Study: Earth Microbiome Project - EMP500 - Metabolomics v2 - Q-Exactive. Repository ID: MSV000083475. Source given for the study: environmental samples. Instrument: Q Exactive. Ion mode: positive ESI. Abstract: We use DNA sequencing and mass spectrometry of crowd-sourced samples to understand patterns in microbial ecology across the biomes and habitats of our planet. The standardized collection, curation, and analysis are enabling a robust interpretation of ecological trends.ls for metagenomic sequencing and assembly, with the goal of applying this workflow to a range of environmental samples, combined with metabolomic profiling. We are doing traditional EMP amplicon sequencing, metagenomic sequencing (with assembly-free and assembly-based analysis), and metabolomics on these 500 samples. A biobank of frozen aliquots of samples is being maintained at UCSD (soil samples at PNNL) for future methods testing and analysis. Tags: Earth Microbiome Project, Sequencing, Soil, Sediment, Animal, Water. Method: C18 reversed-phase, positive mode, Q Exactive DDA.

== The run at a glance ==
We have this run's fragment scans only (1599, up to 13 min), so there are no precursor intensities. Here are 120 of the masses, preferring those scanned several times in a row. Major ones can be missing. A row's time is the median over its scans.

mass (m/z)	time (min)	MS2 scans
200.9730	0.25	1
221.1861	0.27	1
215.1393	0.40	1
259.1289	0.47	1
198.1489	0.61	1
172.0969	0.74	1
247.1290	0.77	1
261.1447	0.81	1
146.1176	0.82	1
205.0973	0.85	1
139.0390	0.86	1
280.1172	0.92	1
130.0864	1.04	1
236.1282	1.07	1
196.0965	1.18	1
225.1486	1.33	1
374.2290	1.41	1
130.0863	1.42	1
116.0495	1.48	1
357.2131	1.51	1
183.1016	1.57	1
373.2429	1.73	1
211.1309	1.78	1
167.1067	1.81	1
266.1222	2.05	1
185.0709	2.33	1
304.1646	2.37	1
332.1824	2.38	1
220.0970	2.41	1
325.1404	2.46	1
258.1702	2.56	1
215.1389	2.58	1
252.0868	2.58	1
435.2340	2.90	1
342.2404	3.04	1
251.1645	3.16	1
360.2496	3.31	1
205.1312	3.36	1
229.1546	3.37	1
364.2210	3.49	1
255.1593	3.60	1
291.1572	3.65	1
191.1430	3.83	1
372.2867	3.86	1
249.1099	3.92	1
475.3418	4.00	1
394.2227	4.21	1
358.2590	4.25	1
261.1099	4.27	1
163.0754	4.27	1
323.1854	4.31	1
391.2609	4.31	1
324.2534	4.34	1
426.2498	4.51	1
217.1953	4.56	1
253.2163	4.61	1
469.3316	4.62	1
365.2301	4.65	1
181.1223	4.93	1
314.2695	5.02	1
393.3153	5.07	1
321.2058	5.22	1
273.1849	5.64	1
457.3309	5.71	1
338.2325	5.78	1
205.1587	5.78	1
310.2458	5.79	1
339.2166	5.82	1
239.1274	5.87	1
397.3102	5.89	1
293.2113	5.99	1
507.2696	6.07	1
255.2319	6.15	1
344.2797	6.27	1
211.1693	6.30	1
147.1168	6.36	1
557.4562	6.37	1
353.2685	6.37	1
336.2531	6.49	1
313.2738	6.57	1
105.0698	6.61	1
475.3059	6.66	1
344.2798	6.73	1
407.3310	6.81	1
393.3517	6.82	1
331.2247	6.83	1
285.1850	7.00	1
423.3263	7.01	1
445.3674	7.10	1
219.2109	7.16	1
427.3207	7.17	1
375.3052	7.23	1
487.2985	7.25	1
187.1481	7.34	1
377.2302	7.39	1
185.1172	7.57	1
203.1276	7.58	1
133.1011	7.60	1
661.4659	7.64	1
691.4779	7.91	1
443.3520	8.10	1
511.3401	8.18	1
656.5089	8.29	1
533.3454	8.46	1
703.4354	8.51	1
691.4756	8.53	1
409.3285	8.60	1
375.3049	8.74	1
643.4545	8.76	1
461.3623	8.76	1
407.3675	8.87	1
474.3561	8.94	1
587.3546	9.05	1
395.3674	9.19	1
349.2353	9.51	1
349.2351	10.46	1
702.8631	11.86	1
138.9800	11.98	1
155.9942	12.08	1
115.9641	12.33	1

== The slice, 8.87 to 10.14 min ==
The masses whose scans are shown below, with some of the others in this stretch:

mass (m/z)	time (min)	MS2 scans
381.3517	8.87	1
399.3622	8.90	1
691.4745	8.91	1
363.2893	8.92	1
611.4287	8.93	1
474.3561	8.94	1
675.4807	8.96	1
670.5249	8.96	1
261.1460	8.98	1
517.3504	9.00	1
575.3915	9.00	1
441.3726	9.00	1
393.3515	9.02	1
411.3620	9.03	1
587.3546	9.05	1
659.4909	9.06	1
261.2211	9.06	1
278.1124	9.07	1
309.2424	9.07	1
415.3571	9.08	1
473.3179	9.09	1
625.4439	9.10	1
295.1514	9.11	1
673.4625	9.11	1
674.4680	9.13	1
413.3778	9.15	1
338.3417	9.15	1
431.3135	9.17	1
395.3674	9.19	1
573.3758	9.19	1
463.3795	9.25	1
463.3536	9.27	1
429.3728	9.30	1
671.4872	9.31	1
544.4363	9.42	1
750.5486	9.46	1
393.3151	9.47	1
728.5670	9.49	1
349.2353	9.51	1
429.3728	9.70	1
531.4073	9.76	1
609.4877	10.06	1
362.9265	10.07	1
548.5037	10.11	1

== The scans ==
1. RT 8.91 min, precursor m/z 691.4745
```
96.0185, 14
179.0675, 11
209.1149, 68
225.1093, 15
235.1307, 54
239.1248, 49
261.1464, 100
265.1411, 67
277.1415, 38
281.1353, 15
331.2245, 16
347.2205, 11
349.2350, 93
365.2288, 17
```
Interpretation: Tentative composition C38H68NaO9+.
Peaks: 365.2288 C19H34NaO5+; 349.2350 C19H34NaO4+; 331.2245 C19H32NaO3+; 281.1353 C13H22NaO5+; 277.1415 C14H22NaO4+; 265.1411 C13H22NaO4+; 261.1464 C14H22NaO3+; 239.1248 C11H20NaO4+; 235.1307 C12H20NaO3+; 225.1093 C10H18NaO4+; 209.1149 C10H18NaO3+; 179.0675 C8H12NaO3+

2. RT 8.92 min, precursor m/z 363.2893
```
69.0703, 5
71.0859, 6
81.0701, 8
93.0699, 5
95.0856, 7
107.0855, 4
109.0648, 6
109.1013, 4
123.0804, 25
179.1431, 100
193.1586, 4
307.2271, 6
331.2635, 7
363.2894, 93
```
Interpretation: [M+H]+ of C23H38O3; a weak lead is methyl 11-(3,4-dimethyl-5-pentylfuran-2-yl)undec-10-enoate, CCCCCc1oc(C=CCCCCCCCCC(=O)OC)c(C)c1C or something close to it. Likely class: Fatty Acyls.
Peaks: 363.2894 C23H39O3+ (precursor); 331.2635 C22H35O2+; 307.2271 C19H31O3+; 193.1586 C13H21O+; 179.1431 C12H19O+; 123.0804 C8H11O+; 109.0648 C7H9O+; 107.0855 C8H11+; 95.0856 C7H11+; 93.0699 C7H9+; 81.0701 C6H9+; 71.0859 C5H11+; 69.0703 C5H9+

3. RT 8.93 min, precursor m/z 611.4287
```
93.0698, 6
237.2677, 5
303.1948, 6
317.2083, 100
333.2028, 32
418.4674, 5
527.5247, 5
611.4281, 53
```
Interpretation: Tentative composition C36H60NaO6+.
Peaks: 611.4281 C36H60NaO6+ (precursor); 333.2028 C18H30NaO4+; 317.2083 C18H30NaO3+; 303.1948 C19H27O3+; 93.0698 C7H9+

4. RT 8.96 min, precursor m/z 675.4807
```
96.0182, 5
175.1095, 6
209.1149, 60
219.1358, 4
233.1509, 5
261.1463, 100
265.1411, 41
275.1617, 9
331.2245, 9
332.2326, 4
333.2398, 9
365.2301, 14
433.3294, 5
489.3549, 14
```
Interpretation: Tentative composition C38H68NaO8+.
Peaks: 489.3549 C28H50NaO5+; 433.3294 C25H46NaO4+; 365.2301 C19H34NaO5+; 333.2398 C19H34NaO3+; 331.2245 C19H32NaO3+; 275.1617 C15H24NaO3+; 265.1411 C13H22NaO4+; 261.1463 C14H22NaO3+; 233.1509 C13H22NaO2+; 209.1149 C10H18NaO3+; 175.1095 C10H16NaO+

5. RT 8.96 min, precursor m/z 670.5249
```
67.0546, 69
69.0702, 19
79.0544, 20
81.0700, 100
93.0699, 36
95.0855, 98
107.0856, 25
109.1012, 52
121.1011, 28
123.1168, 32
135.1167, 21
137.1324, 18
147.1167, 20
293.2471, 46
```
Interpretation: Ion C38H72NO8+, likely [M+NH4]+ of C38H68O8; structure open.
Peaks: 293.2471 C19H33O2+; 137.1324 C10H17+; 123.1168 C9H15+; 109.1012 C8H13+; 107.0856 C8H11+; 95.0855 C7H11+; 93.0699 C7H9+; 81.0700 C6H9+; 79.0544 C6H7+; 69.0702 C5H9+; 67.0546 C5H7+

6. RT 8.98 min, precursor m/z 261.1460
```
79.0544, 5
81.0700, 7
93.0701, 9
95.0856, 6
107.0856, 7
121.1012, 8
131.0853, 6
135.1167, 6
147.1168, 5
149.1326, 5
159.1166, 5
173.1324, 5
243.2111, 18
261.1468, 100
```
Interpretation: Tentative composition C14H22NaO3+.
Peaks: 261.1468 C14H22NaO3+ (precursor); 173.1324 C13H17+; 159.1166 C12H15+; 149.1326 C11H17+; 107.0856 C8H11+; 95.0856 C7H11+; 93.0701 C7H9+; 81.0700 C6H9+; 79.0544 C6H7+

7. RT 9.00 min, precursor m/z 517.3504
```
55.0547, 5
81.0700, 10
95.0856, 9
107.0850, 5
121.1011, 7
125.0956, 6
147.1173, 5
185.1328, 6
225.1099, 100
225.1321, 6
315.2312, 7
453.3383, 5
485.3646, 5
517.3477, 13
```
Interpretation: Tentative composition C29H50NaO6+. This scan alone may not settle the call.
Peaks: 517.3477 C29H50NaO6+ (precursor); 315.2312 C21H31O2+; 225.1099 C10H18NaO4+; 185.1328 C14H17+; 125.0956 C8H13O+; 107.0850 C8H11+; 95.0856 C7H11+; 81.0700 C6H9+; 55.0547 C4H7+

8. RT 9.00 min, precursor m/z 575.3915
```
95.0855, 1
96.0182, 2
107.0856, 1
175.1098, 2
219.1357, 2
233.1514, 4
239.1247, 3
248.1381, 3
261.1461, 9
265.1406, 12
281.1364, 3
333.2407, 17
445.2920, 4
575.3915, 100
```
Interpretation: Tentative composition C32H56NaO7+. This ion alone may not settle the call.
Peaks: 575.3915 C32H56NaO7+ (precursor); 445.2920 C25H42NaO5+; 333.2407 C19H34NaO3+; 281.1364 C13H22NaO5+; 265.1406 C13H22NaO4+; 261.1461 C14H22NaO3+; 239.1247 C11H20NaO4+; 233.1514 C13H22NaO2+; 219.1357 C12H20NaO2+; 175.1098 C10H16NaO+; 107.0856 C8H11+; 95.0855 C7H11+

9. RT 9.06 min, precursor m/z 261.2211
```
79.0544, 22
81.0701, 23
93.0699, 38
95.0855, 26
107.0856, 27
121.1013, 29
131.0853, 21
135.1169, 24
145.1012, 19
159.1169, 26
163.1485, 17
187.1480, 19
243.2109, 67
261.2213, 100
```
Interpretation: Tentatively the lipid FA 18:3 (C18H30O2, [M+H-H2O]+).
Peaks: 261.2213 C18H29O+ (precursor); 243.2109 C18H27+; 187.1480 C14H19+; 163.1485 C12H19+; 159.1169 C12H15+; 107.0856 C8H11+; 95.0855 C7H11+; 93.0699 C7H9+; 81.0701 C6H9+; 79.0544 C6H7+

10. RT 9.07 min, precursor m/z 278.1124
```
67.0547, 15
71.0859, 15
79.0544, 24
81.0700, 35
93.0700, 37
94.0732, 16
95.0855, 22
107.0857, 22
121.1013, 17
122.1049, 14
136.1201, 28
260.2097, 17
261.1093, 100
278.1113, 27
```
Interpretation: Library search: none. Formula: undetermined. Fragments with one fitting formula: 107.0857 C8H11+, 95.0855 C7H11+, 93.0700 C7H9+, 81.0700 C6H9+, 79.0544 C6H7+, 71.0859 C5H11+, 67.0547 C5H7+.

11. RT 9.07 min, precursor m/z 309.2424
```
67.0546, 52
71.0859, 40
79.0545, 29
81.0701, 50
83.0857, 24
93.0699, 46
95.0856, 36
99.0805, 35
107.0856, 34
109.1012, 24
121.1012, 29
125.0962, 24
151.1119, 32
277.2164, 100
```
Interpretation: Tentatively the lipid FA 18:3;O methyl ester (C19H32O3, [M+H]+).
Peaks: 277.2164 C18H29O2+; 151.1119 C10H15O+; 125.0962 C8H13O+; 109.1012 C8H13+; 107.0856 C8H11+; 99.0805 C6H11O+; 95.0856 C7H11+; 93.0699 C7H9+; 83.0857 C6H11+; 81.0701 C6H9+; 79.0545 C6H7+; 71.0859 C5H11+; 67.0546 C5H7+

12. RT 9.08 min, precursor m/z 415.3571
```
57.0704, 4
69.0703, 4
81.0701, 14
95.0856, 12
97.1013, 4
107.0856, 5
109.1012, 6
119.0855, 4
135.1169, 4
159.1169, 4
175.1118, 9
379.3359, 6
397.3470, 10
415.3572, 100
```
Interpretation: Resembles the [M+H-H2O]+ spectrum of cholestan-6-oxo-3,5-diol (LMST01010126) (CC(C)CCCC(C)C1CCC2C3CC(=O)C4(O)CC(O)CCC4(C)C3CCC12C, m/z 401.3414); the precursor differs by +CH2. 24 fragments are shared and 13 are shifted. Ion formula C28H47O2+. Suggests one more CH2 (methylated form or homolog). Treat the relationship as a lead only.
Peaks: 415.3572 C28H47O2+ (precursor); 397.3470 C28H45O+; 379.3359 C28H43+; 175.1118 C12H15O+; 159.1169 C12H15+; 119.0855 C9H11+; 109.1012 C8H13+; 107.0856 C8H11+; 97.1013 C7H13+; 95.0856 C7H11+; 81.0701 C6H9+; 69.0703 C5H9+; 57.0704 C4H9+

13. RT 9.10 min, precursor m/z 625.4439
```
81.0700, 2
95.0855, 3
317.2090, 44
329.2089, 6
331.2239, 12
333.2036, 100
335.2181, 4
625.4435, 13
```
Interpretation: Tentative composition C37H62NaO6+. This ion alone may not settle the call.
Peaks: 625.4435 C37H62NaO6+ (precursor); 333.2036 C18H30NaO4+; 331.2239 C19H32NaO3+; 329.2089 C19H30NaO3+; 317.2090 C18H30NaO3+

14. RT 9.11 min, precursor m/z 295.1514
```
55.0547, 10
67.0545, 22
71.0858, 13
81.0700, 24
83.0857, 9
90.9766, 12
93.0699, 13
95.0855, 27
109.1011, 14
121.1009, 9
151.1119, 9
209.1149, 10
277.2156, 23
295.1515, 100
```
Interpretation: Tentative composition C14H24NaO5+.
Peaks: 295.1515 C14H24NaO5+ (precursor); 209.1149 C10H18NaO3+; 151.1119 C10H15O+; 109.1011 C8H13+; 95.0855 C7H11+; 93.0699 C7H9+; 83.0857 C6H11+; 81.0700 C6H9+; 71.0858 C5H11+; 67.0545 C5H7+; 55.0547 C4H7+

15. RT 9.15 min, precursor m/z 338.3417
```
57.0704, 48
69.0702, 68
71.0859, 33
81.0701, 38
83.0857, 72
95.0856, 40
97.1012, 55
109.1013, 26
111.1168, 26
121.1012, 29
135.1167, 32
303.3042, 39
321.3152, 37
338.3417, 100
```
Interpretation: Ion C22H44NO+, likely [M+H]+ of C22H43NO; structure open. Likely class: Fatty Acyls.
Peaks: 338.3417 C22H44NO+ (precursor); 321.3152 C22H41O+; 303.3042 C22H39+; 111.1168 C8H15+; 109.1013 C8H13+; 97.1012 C7H13+; 95.0856 C7H11+; 83.0857 C6H11+; 81.0701 C6H9+; 71.0859 C5H11+; 69.0702 C5H9+; 57.0704 C4H9+

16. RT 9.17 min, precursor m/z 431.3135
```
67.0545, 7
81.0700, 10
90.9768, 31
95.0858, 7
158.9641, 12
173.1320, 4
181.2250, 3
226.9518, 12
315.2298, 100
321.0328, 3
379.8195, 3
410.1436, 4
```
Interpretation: Tentative composition C25H44NaO4+. This ion alone may not settle the call.
Peaks: 315.2298 C19H32NaO2+; 95.0858 C7H11+; 81.0700 C6H9+; 67.0545 C5H7+

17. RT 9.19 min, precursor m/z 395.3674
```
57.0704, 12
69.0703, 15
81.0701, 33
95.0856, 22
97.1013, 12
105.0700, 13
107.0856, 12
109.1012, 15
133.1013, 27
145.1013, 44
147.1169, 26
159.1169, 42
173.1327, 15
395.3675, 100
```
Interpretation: Ion C29H47+, likely [M+H-2H2O]+ of C29H50O2; structure open. Likely class: Steroids and steroid derivatives.
Peaks: 395.3675 C29H47+ (precursor); 173.1327 C13H17+; 159.1169 C12H15+; 109.1012 C8H13+; 107.0856 C8H11+; 105.0700 C8H9+; 97.1013 C7H13+; 95.0856 C7H11+; 81.0701 C6H9+; 69.0703 C5H9+; 57.0704 C4H9+

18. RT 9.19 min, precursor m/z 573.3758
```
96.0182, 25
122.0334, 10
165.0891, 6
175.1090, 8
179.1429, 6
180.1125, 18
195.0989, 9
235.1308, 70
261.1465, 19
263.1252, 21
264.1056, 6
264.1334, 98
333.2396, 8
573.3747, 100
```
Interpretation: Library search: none. Ranked ion formulas (unconfirmed): C32H54NaO7+ 0.26.

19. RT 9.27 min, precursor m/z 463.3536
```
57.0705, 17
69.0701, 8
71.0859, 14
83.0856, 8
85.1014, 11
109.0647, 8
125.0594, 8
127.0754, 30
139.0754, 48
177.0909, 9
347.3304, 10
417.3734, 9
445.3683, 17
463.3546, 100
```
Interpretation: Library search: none. Formula: undetermined. Fragments with one fitting formula: 139.0754 C8H11O2+, 127.0754 C7H11O2+, 125.0594 C7H9O2+, 109.0647 C7H9O+, 85.1014 C6H13+, 83.0856 C6H11+, 71.0859 C5H11+, 69.0701 C5H9+.

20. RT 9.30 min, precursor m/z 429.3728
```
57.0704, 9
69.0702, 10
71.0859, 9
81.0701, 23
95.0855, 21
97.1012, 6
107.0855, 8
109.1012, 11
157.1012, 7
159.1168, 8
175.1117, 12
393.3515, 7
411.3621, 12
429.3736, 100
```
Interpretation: [M+H]+ of C29H48O2; a weak lead is CCC(CCC(C)C1CCC2C3C(=O)C=C4CC(O)CCC4(C)C3CCC12C)C(C)C or something close to it. Likely class: Steroids and steroid derivatives.
Candidates for C29H48O2 [M+H]+, with the chance of each: CCC(CCC(C)C1CCC2C3C(=O)C=C4CC(O)CCC4(C)C3CCC12C)C(C)C, p=40%; Stigmastane-3,6-dione, CCC(CCC(C)C1CCC2C3CC(=O)C4CC(=O)CCC4(C)C3CCC12C)C(C)C, p=8%; CCC(CCC(C)C1CCC2C3C(C=O)=C4CC(O)CCC4(C)C3CCC12C)C(C)C, p=4%; CCC(CCC(C)C1CCC2C3C(=O)C(=O)C4CCCCC4(C)C3CCC12C)C(C)C, p=3%; something else, p=45%
Peaks: 429.3736 C29H49O2+ (precursor); 411.3621 C29H47O+; 393.3515 C29H45+; 175.1117 C12H15O+; 159.1168 C12H15+; 157.1012 C12H13+; 109.1012 C8H13+; 107.0855 C8H11+; 97.1012 C7H13+; 95.0855 C7H11+; 81.0701 C6H9+; 71.0859 C5H11+; 69.0702 C5H9+; 57.0704 C4H9+

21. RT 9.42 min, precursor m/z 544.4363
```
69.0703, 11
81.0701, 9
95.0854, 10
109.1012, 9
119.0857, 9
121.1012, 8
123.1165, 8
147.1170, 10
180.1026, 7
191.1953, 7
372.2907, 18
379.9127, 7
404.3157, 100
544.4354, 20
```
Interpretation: Tentative composition C34H58NO4+.
Peaks: 544.4354 C34H58NO4+ (precursor); 404.3157 C25H42NO3+; 372.2907 C24H38NO2+; 180.1026 C10H14NO2+; 123.1165 C9H15+; 119.0857 C9H11+; 109.1012 C8H13+; 95.0854 C7H11+; 81.0701 C6H9+; 69.0703 C5H9+

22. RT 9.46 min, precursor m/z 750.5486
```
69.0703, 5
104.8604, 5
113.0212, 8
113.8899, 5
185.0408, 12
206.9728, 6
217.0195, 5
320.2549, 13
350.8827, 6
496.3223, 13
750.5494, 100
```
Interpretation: Ion formula C41H77NNaO9+; adduct and structure open. This ion alone may not settle the call.

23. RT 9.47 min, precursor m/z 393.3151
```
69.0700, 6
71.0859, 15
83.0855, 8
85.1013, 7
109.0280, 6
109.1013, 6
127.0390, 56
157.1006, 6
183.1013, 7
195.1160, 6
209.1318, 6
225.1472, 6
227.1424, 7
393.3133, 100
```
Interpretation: Ion C28H41O+, likely [M+H]+ of C28H40O; structure open. This scan alone may not settle the call.
Peaks: 393.3133 C28H41O+ (precursor); 227.1424 C16H19O+; 209.1318 C16H17+; 195.1160 C15H15+; 157.1006 C12H13+; 109.1013 C8H13+; 85.1013 C6H13+; 83.0855 C6H11+; 71.0859 C5H11+; 69.0700 C5H9+

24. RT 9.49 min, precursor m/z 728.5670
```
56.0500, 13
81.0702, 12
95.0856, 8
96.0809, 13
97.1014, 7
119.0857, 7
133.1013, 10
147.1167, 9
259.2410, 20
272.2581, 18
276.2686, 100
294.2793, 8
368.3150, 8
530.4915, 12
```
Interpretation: [M+H]+ of HexCer 35:2;O3, C41H77NO9.
Peaks: 368.3150 C22H42NO3+; 294.2793 C19H36NO+; 276.2686 C19H34N+; 272.2581 C16H34NO2+; 119.0857 C9H11+; 97.1014 C7H13+; 96.0809 C6H10N+; 95.0856 C7H11+; 81.0702 C6H9+; 56.0500 C3H6N+

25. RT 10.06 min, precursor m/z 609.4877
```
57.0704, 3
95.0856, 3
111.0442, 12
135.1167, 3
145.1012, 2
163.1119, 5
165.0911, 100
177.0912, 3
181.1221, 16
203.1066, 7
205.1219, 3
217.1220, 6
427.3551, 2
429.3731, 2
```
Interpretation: Ion formula C40H65O4+; adduct and structure open.
Peaks: 217.1220 C14H17O2+; 203.1066 C13H15O2+; 181.1221 C11H17O2+; 165.0911 C10H13O2+; 163.1119 C11H15O+; 111.0442 C6H7O2+

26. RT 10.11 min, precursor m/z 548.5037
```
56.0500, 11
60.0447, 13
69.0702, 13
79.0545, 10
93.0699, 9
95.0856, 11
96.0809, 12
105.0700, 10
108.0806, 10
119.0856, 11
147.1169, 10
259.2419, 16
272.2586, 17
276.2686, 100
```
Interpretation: Ion formula C35H66NO3+; adduct and structure open.
Peaks: 276.2686 C19H34N+; 272.2586 C16H34NO2+; 259.2419 C19H31+; 119.0856 C9H11+; 108.0806 C7H10N+; 105.0700 C8H9+; 96.0809 C6H10N+; 95.0856 C7H11+; 93.0699 C7H9+; 79.0545 C6H7+; 69.0702 C5H9+; 60.0447 C2H6NO+; 56.0500 C3H6N+

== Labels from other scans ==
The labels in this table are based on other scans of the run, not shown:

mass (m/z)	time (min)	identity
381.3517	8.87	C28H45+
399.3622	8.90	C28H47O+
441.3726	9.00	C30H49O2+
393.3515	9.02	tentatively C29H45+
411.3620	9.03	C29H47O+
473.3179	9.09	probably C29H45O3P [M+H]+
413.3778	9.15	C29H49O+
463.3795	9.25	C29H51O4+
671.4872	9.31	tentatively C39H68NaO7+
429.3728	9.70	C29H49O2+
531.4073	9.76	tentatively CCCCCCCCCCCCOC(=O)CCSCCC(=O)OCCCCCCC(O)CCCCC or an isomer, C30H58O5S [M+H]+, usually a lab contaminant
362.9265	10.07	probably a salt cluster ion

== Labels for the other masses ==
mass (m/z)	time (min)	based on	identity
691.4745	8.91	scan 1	tentatively C38H68NaO9+
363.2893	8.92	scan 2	tentatively methyl 11-(3,4-dimethyl-5-pentylfuran-2-yl)undec-10-enoate or an isomer, C23H38O3 [M+H]+
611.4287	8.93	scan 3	tentatively C36H60NaO6+
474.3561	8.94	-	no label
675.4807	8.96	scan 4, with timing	probably [M+Na]+ of the molecule that gives 670.5249 (C38H68O8)
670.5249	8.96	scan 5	probably C38H68O8 [M+NH4]+
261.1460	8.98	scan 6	tentatively C14H22NaO3+
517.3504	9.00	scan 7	tentatively C29H50NaO6+
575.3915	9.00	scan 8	tentatively C32H56NaO7+
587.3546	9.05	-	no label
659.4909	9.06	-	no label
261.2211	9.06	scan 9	tentatively FA 18:3, C18H30O2 [M+H-H2O]+
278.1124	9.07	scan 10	no label
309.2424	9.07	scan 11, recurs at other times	tentatively FA 18:3;O methyl ester, C19H32O3 [M+H]+ (perhaps background, or a peak's tail)
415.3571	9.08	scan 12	C28H47O2+
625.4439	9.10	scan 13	tentatively C37H62NaO6+
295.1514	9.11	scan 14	tentatively C14H24NaO5+
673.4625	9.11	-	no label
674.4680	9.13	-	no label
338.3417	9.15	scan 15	probably C22H43NO [M+H]+
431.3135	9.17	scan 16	tentatively C25H44NaO4+
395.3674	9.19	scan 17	probably C29H50O2 [M+H-2H2O]+
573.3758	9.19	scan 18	no label
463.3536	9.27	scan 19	no label
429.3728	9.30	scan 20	tentatively CCC(CCC(C)C1CCC2C3C(=O)C=C4CC(O)CCC4(C)C3CCC12C)C(C)C or an isomer, C29H48O2 [M+H]+
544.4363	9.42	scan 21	tentatively C34H58NO4+
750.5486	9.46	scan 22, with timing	probably [M+Na]+ of the molecule that gives 728.5670 (HexCer 35:2;O3)
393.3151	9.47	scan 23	probably C28H40O [M+H]+
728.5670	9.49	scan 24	HexCer 35:2;O3, C41H77NO9 [M+H]+
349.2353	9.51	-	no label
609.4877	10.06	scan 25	C40H65O4+
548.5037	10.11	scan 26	C35H66NO3+

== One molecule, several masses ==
- At 8.96 min, 2 masses probably come from one molecule, C38H68O8: 670.5249 [M+NH4]+ and 675.4807 [M+Na]+.
- At 9.49 min, 2 masses probably come from one molecule, HexCer 35:2;O3 (C41H77NO9): 728.5670 [M+H]+ and 750.5486 [M+Na]+.